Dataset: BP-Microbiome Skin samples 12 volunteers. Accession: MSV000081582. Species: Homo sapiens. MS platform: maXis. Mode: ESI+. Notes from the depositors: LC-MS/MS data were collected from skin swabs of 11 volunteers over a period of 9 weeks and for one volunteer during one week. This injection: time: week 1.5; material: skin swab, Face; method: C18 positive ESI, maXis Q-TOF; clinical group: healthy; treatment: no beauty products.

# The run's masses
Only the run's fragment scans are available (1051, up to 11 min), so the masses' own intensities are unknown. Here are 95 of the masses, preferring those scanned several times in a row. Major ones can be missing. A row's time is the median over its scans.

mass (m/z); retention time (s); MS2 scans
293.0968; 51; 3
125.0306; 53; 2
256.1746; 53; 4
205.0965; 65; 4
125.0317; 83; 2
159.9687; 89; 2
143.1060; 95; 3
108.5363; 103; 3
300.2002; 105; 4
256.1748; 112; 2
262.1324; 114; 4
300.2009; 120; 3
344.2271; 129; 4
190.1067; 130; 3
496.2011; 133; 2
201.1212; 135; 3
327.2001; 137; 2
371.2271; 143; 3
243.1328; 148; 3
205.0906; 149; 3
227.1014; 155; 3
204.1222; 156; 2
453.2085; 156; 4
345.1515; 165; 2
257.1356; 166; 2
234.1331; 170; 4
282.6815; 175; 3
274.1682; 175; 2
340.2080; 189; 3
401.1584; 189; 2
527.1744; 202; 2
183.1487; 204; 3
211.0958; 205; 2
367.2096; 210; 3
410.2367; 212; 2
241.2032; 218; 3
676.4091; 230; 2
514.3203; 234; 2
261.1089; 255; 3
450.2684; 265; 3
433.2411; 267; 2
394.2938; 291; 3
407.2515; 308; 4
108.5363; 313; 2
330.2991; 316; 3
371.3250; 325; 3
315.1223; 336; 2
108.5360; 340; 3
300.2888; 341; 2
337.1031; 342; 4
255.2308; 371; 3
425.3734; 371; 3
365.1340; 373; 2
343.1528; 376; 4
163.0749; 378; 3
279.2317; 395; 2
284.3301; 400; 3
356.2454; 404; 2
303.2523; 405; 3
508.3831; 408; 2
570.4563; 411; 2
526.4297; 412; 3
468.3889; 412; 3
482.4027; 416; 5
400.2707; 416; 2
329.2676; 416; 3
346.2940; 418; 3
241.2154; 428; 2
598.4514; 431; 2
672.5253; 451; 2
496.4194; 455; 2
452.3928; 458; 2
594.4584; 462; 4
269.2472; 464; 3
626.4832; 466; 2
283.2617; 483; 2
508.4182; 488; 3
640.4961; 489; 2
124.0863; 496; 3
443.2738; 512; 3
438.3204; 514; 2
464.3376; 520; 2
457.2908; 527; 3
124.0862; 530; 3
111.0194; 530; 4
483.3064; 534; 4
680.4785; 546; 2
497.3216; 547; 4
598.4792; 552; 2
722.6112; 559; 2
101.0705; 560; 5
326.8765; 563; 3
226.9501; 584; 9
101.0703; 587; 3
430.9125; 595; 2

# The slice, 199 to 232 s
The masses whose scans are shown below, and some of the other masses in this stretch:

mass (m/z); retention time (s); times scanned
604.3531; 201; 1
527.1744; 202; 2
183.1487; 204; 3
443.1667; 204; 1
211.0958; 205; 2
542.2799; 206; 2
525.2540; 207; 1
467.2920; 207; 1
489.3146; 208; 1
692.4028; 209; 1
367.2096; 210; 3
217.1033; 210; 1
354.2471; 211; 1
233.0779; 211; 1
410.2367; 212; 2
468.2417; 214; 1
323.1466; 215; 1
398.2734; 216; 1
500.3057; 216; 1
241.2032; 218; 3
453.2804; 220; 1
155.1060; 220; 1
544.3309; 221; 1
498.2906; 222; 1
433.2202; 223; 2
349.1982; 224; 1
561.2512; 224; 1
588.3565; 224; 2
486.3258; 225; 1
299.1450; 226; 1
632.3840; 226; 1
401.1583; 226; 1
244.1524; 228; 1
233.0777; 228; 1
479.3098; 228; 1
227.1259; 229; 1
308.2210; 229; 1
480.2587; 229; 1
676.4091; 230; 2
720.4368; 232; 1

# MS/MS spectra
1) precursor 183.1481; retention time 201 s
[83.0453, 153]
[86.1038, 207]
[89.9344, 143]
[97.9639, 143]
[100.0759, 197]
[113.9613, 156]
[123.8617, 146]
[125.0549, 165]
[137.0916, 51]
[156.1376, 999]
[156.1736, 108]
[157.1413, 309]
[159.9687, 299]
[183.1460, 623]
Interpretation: Precursor loses HCN to 156.1376.

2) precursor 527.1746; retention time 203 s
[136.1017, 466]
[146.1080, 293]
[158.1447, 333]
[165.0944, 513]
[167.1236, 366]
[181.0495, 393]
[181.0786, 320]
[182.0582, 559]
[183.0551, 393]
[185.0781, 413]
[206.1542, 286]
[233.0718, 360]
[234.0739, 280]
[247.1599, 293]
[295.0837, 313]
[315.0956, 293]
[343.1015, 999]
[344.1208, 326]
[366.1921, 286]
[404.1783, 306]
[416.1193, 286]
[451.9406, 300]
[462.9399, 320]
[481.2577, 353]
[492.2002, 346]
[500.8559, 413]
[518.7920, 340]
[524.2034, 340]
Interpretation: Ion formula C24H31O13+; adduct and structure open. This scan alone may not settle the call. Much of the strong signal is not assigned to this ion.

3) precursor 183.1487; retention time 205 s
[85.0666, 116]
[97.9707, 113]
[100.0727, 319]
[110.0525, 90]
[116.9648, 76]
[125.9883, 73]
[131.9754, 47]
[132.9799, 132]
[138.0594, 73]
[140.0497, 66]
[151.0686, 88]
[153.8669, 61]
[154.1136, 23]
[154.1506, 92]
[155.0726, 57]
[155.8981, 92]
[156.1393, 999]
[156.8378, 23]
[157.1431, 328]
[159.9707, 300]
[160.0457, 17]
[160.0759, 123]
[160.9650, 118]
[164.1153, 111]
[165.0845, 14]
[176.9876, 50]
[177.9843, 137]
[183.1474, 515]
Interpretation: Ion formula C10H19N2O+; adduct and structure open. This scan alone may not settle the call. Much of the strong signal is not assigned to this ion.

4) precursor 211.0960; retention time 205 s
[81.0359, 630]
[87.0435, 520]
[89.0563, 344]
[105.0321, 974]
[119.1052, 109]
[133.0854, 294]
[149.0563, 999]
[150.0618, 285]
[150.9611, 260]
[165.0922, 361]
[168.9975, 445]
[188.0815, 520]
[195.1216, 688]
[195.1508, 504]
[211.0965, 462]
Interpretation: Ion formula C11H15O4+; adduct and structure open. This scan alone may not settle the call. Much of the strong signal is not assigned to this ion.

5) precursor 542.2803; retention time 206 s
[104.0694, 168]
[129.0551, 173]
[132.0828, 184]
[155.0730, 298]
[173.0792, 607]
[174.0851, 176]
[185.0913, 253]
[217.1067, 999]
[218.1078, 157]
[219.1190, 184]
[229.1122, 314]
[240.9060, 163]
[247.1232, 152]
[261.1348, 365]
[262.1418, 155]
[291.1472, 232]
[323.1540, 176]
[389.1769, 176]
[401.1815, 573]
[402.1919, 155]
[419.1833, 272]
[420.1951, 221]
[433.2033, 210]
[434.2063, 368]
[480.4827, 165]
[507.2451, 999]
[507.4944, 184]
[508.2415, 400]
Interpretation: Precursor loses H2O + NH3 to 507.2451. Ion formula C23H44NO13+; adduct and structure open. Likely class: Glycerolipids. This scan alone may not settle the call.

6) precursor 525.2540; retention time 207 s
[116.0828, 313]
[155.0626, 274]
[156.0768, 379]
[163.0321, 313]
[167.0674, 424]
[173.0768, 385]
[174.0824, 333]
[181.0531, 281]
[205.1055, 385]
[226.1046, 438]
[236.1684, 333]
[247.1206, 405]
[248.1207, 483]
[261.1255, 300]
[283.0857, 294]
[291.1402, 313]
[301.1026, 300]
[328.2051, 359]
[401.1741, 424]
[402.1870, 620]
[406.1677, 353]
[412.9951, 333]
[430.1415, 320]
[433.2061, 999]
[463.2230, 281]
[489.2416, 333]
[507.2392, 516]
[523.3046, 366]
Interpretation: Ion formula probably C23H41O13+. Another ion of the same compound would help confirm this. Much of the strong signal is not assigned to this ion.

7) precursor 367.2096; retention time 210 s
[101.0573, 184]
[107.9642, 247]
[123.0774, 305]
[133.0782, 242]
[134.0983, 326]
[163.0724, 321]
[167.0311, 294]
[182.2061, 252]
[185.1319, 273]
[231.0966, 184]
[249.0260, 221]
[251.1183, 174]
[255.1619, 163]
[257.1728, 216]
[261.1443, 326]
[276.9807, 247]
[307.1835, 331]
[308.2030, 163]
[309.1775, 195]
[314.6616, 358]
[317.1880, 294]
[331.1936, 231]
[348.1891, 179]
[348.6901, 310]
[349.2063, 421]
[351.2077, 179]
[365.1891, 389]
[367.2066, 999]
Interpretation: Ion formula probably C16H27N6O4+. This scan alone may not settle the call. Much of the strong signal is not assigned to this ion.

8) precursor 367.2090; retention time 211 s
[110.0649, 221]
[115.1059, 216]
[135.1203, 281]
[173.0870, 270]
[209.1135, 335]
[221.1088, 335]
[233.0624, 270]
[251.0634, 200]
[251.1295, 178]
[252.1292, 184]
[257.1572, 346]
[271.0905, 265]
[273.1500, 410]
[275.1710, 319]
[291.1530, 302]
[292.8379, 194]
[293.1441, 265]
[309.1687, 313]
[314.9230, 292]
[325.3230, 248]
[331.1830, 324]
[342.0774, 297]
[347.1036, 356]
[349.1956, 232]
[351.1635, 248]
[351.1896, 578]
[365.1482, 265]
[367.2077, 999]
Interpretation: Precursor loses H2O to 349.1956. Assigned product ions: 275.1710 C11H23N4O4+, 209.1135 C8H13N6O+. C16H27N6O4+; most likely C16H26N6O4 as [M+H]+. No structure assigned.

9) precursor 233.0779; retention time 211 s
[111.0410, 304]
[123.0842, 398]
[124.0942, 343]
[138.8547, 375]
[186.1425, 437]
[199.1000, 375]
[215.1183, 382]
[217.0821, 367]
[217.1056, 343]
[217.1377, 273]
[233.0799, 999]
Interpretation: Ion formula probably C11H14NaO4+. Another ion of the same compound would help confirm this. Much of the strong signal is not assigned to this ion.

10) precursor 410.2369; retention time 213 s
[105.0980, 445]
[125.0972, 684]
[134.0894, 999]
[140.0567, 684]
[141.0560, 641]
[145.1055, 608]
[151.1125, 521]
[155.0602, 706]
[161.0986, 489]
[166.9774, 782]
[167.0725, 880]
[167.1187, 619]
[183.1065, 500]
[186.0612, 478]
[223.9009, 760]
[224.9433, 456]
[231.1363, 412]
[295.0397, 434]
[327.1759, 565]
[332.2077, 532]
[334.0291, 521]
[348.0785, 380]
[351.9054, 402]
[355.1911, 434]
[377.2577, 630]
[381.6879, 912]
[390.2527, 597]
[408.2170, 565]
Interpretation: Low-mass fragments fit 167.1187 C9H15N2O+, 151.1125 C10H15O+, 125.0972 C8H13O+.

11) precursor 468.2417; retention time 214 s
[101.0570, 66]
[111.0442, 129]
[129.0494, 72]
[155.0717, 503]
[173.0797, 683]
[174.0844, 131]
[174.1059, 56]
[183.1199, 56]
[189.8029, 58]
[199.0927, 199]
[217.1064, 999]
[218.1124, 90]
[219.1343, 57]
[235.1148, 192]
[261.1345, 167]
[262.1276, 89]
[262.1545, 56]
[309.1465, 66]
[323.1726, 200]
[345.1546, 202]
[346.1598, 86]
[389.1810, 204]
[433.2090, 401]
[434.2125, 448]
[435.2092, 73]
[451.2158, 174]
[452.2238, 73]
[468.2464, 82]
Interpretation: Peaks explained: 433.2090 C20H33O10+, 389.1810 C18H29O9+, 217.1064 C10H17O5+, 173.0797 C8H13O4+. Ion formula C20H38NO11+; adduct and structure open. Likely class: Carboxylic acids and derivatives.

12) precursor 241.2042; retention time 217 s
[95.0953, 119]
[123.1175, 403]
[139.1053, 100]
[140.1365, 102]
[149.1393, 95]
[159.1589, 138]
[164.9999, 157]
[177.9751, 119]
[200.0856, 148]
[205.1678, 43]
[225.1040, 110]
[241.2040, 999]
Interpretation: No confident match or formula.

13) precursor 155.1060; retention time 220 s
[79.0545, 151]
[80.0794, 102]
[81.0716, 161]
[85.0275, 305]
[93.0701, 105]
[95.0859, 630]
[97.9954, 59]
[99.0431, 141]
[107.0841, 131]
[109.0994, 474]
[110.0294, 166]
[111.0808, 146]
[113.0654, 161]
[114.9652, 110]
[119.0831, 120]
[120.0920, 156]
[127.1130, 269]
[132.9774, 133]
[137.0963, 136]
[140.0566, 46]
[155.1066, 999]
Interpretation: Assigned product ions: 127.1130 C8H15O+, 95.0859 C7H11+, 85.0275 C4H5O2+, 79.0545 C6H7+. Ion formula C9H15O2+; adduct and structure open.
Possible structures for C9H14O2 [M+H]+ (probability):
15% Octahydrocoumarin, trans-(-)-, O=C1CCC2CCCCC2O1
6% 2-oxabicyclo[4.2.2]decan-3-one, O=C1CCC2CCC(CC2)O1
5% 3a-methyl-3,4,5,6,7,7a-hexahydro-1-benzofuran-2-one, CC12CCCCC1OC(=O)C2
74% other

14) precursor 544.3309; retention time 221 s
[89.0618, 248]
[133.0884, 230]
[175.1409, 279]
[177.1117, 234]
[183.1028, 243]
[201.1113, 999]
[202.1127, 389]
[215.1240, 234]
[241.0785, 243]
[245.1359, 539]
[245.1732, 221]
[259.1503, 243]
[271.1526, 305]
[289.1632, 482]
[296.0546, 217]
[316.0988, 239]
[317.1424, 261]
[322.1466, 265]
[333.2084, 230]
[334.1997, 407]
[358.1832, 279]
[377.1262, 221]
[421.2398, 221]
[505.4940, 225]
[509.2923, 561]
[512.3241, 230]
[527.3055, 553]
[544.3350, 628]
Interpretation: Precursor loses NH3 to 527.3055, H2O + NH3 to 509.2923.

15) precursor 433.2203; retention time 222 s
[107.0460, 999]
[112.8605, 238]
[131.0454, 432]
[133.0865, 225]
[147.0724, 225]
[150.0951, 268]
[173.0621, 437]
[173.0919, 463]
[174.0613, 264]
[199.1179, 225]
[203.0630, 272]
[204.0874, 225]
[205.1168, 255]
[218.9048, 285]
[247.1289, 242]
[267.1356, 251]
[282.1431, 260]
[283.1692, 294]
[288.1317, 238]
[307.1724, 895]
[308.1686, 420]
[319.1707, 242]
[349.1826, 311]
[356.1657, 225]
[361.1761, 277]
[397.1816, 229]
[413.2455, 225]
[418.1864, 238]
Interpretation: Ion formula probably C24H33O7+. This scan alone may not settle the call. Much of the strong signal is not assigned to this ion.

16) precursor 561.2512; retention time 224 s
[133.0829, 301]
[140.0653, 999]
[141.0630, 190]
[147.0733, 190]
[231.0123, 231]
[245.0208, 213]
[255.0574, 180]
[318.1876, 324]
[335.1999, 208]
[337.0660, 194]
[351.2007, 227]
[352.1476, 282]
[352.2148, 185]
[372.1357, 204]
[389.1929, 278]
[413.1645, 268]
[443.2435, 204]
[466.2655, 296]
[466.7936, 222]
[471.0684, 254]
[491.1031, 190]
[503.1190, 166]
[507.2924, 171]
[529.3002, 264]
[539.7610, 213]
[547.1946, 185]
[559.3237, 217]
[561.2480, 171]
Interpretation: Peaks explained: 337.0660 C20H11F2O3+, 147.0733 C6H9F2N2+. Best formula C33H34F2N2O4 as [M+H]+; not identified further.

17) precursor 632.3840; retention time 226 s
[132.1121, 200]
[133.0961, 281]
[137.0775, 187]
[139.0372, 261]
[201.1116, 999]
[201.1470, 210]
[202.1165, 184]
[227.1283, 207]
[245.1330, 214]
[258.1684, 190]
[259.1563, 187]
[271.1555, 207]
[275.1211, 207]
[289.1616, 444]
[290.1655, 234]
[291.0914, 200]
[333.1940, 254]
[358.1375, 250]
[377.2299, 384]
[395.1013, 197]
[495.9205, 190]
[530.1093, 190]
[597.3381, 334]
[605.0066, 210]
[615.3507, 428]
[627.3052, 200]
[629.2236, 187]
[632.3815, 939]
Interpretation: Low-mass fragments fit 133.0961 C5H13N2O2+, 132.1121 C5H14N3O+.

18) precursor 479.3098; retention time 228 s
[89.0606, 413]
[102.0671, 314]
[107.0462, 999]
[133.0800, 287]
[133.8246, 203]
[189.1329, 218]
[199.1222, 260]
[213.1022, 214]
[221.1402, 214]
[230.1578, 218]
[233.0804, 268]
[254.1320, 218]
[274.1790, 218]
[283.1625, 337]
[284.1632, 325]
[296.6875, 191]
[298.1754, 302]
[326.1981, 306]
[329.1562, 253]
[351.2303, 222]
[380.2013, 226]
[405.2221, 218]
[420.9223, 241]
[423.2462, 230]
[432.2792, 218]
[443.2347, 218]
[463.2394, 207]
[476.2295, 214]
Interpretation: Precursor loses C4H8 to 423.2462. Low-mass fragments fit 89.0606 C4H9O2+. Often a marker: 89.0606 (polyethylene glycol unit); isomers are possible.

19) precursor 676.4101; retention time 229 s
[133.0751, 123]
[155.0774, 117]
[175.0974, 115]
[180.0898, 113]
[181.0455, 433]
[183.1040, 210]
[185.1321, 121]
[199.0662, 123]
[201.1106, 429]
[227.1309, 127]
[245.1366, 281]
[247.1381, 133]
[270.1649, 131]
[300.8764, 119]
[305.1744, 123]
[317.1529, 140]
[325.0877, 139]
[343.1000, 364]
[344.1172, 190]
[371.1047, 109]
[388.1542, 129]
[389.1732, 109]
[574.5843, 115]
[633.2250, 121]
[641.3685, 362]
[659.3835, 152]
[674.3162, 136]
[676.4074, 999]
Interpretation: Precursor loses NH3 to 659.3835, H2O + NH3 to 641.3685.

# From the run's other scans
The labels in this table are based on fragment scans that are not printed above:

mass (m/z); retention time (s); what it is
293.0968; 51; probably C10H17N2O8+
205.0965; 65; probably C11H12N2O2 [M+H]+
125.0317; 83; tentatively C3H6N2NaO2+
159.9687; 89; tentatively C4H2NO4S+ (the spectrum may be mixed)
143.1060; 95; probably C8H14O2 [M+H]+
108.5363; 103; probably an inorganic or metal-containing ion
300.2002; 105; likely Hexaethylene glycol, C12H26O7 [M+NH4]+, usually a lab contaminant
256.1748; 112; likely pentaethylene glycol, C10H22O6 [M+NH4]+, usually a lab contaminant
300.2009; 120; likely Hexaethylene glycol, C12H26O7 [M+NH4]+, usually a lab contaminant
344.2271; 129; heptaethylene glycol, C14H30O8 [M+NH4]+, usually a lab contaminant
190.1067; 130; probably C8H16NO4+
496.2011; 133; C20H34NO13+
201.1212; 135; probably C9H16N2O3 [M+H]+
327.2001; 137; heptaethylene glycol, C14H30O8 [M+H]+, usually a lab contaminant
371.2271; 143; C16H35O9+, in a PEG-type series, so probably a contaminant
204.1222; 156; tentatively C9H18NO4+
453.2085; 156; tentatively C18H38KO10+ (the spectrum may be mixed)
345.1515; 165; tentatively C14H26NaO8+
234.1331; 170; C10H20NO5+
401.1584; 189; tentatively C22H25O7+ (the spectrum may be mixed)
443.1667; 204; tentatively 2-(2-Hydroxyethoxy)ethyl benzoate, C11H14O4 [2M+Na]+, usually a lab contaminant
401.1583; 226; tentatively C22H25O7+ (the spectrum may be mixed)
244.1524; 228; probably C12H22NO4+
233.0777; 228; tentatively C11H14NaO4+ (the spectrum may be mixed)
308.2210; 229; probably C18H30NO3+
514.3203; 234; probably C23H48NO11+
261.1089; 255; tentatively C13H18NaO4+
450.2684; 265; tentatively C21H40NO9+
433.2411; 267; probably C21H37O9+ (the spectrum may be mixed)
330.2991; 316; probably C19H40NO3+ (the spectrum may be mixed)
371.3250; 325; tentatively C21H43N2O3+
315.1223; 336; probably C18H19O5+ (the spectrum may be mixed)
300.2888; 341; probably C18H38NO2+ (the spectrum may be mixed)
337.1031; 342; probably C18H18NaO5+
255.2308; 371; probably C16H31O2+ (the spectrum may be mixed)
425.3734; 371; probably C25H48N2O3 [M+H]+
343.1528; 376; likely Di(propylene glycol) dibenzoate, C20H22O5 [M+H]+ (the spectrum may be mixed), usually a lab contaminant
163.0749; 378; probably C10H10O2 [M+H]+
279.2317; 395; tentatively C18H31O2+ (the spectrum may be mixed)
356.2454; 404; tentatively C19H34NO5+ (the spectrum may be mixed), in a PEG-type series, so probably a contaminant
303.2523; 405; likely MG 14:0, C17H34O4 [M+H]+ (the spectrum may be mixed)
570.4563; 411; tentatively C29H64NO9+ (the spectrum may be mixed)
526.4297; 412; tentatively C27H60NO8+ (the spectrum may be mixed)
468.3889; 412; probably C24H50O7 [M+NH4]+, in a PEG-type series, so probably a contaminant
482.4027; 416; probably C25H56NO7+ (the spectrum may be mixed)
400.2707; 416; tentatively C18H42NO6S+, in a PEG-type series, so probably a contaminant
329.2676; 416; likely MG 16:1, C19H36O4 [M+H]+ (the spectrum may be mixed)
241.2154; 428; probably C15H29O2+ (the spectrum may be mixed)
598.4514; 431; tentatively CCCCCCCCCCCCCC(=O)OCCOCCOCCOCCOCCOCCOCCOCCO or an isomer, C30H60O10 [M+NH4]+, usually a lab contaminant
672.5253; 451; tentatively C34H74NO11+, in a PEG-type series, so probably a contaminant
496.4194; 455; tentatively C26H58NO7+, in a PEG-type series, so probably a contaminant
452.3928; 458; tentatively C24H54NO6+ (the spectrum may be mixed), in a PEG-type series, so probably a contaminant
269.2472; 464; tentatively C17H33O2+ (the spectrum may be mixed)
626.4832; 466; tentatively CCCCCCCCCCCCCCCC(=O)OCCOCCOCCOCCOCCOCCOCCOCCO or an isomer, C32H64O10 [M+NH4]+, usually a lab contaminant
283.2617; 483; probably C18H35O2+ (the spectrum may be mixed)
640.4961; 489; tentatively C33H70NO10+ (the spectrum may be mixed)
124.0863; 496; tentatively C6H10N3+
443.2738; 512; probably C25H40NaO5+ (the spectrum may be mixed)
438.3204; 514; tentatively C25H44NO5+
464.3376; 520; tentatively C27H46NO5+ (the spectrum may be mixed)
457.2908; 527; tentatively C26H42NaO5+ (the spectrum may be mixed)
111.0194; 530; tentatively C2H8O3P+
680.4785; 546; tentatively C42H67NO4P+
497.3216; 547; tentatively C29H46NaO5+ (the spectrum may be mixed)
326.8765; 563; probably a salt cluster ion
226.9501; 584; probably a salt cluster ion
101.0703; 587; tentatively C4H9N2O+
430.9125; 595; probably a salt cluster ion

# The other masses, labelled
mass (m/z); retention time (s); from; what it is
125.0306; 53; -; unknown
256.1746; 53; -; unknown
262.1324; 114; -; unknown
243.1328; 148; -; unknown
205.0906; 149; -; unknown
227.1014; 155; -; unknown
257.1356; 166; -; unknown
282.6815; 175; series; probably an ethoxylated polymer, in a series 44.026 Da apart in neutral mass
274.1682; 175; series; probably an ethoxylated polymer, in a series 44.026 Da apart in neutral mass
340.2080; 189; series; probably an ethoxylated polymer, in a series 44.026 Da apart in neutral mass
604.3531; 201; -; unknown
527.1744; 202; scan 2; probably C24H31O13+ (the spectrum may be mixed)
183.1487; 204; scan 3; probably C10H19N2O+ (the spectrum may be mixed)
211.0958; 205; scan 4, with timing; probably [M+H]+ of the molecule that gives 443.1667 (tentatively 2-(2-Hydroxyethoxy)ethyl benzoate), usually a lab contaminant
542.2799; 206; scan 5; probably C23H44NO13+
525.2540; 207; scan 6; tentatively C23H41O13+ (the spectrum may be mixed)
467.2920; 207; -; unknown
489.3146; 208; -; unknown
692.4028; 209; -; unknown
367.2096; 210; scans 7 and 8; probably C16H26N6O4 [M+H]+
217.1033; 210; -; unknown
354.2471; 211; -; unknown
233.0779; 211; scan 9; tentatively C11H14NaO4+ (the spectrum may be mixed)
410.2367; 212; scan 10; unknown
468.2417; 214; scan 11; C20H38NO11+
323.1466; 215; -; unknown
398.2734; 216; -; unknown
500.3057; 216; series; probably an ethoxylated polymer, in a series 44.026 Da apart in neutral mass
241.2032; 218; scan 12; unknown
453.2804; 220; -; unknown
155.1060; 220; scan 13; C9H15O2+
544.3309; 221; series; probably an ethoxylated polymer, in a series 44.026 Da apart in neutral mass
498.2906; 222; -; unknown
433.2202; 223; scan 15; tentatively C24H33O7+ (the spectrum may be mixed)
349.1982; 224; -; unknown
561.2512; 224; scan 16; probably C33H34F2N2O4 [M+H]+
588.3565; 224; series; probably an ethoxylated polymer, in a series 44.026 Da apart in neutral mass
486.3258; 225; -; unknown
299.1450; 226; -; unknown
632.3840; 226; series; probably an ethoxylated polymer, in a series 44.026 Da apart in neutral mass
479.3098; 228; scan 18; unknown
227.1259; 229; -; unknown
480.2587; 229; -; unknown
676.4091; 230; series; probably an ethoxylated polymer, in a series 44.026 Da apart in neutral mass
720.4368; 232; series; probably an ethoxylated polymer, in a series 44.026 Da apart in neutral mass
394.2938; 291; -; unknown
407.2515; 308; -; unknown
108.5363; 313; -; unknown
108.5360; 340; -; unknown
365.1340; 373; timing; probably [M+Na]+ of the molecule that gives 343.1528 (likely Di(propylene glycol) dibenzoate), usually a lab contaminant
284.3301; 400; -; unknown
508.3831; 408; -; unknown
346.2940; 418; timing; probably [M+NH4]+ of the molecule that gives 329.2676 (likely MG 16:1)
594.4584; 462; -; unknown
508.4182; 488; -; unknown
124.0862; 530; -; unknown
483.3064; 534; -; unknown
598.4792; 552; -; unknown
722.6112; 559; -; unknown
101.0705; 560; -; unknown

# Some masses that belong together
- At 204 s, 2 masses probably come from one molecule, tentatively 2-(2-Hydroxyethoxy)ethyl benzoate (C11H14O4), usually a lab contaminant: 443.1667 [2M+Na]+ and 211.0958 [M+H]+.
- At 376 s, 2 masses probably come from one molecule, likely Di(propylene glycol) dibenzoate (C20H22O5), usually a lab contaminant: 343.1528 [M+H]+ and 365.1340 [M+Na]+.
- At 416 s, 2 masses probably come from one molecule, likely MG 16:1 (C19H36O4): 329.2676 [M+H]+ and 346.2940 [M+NH4]+.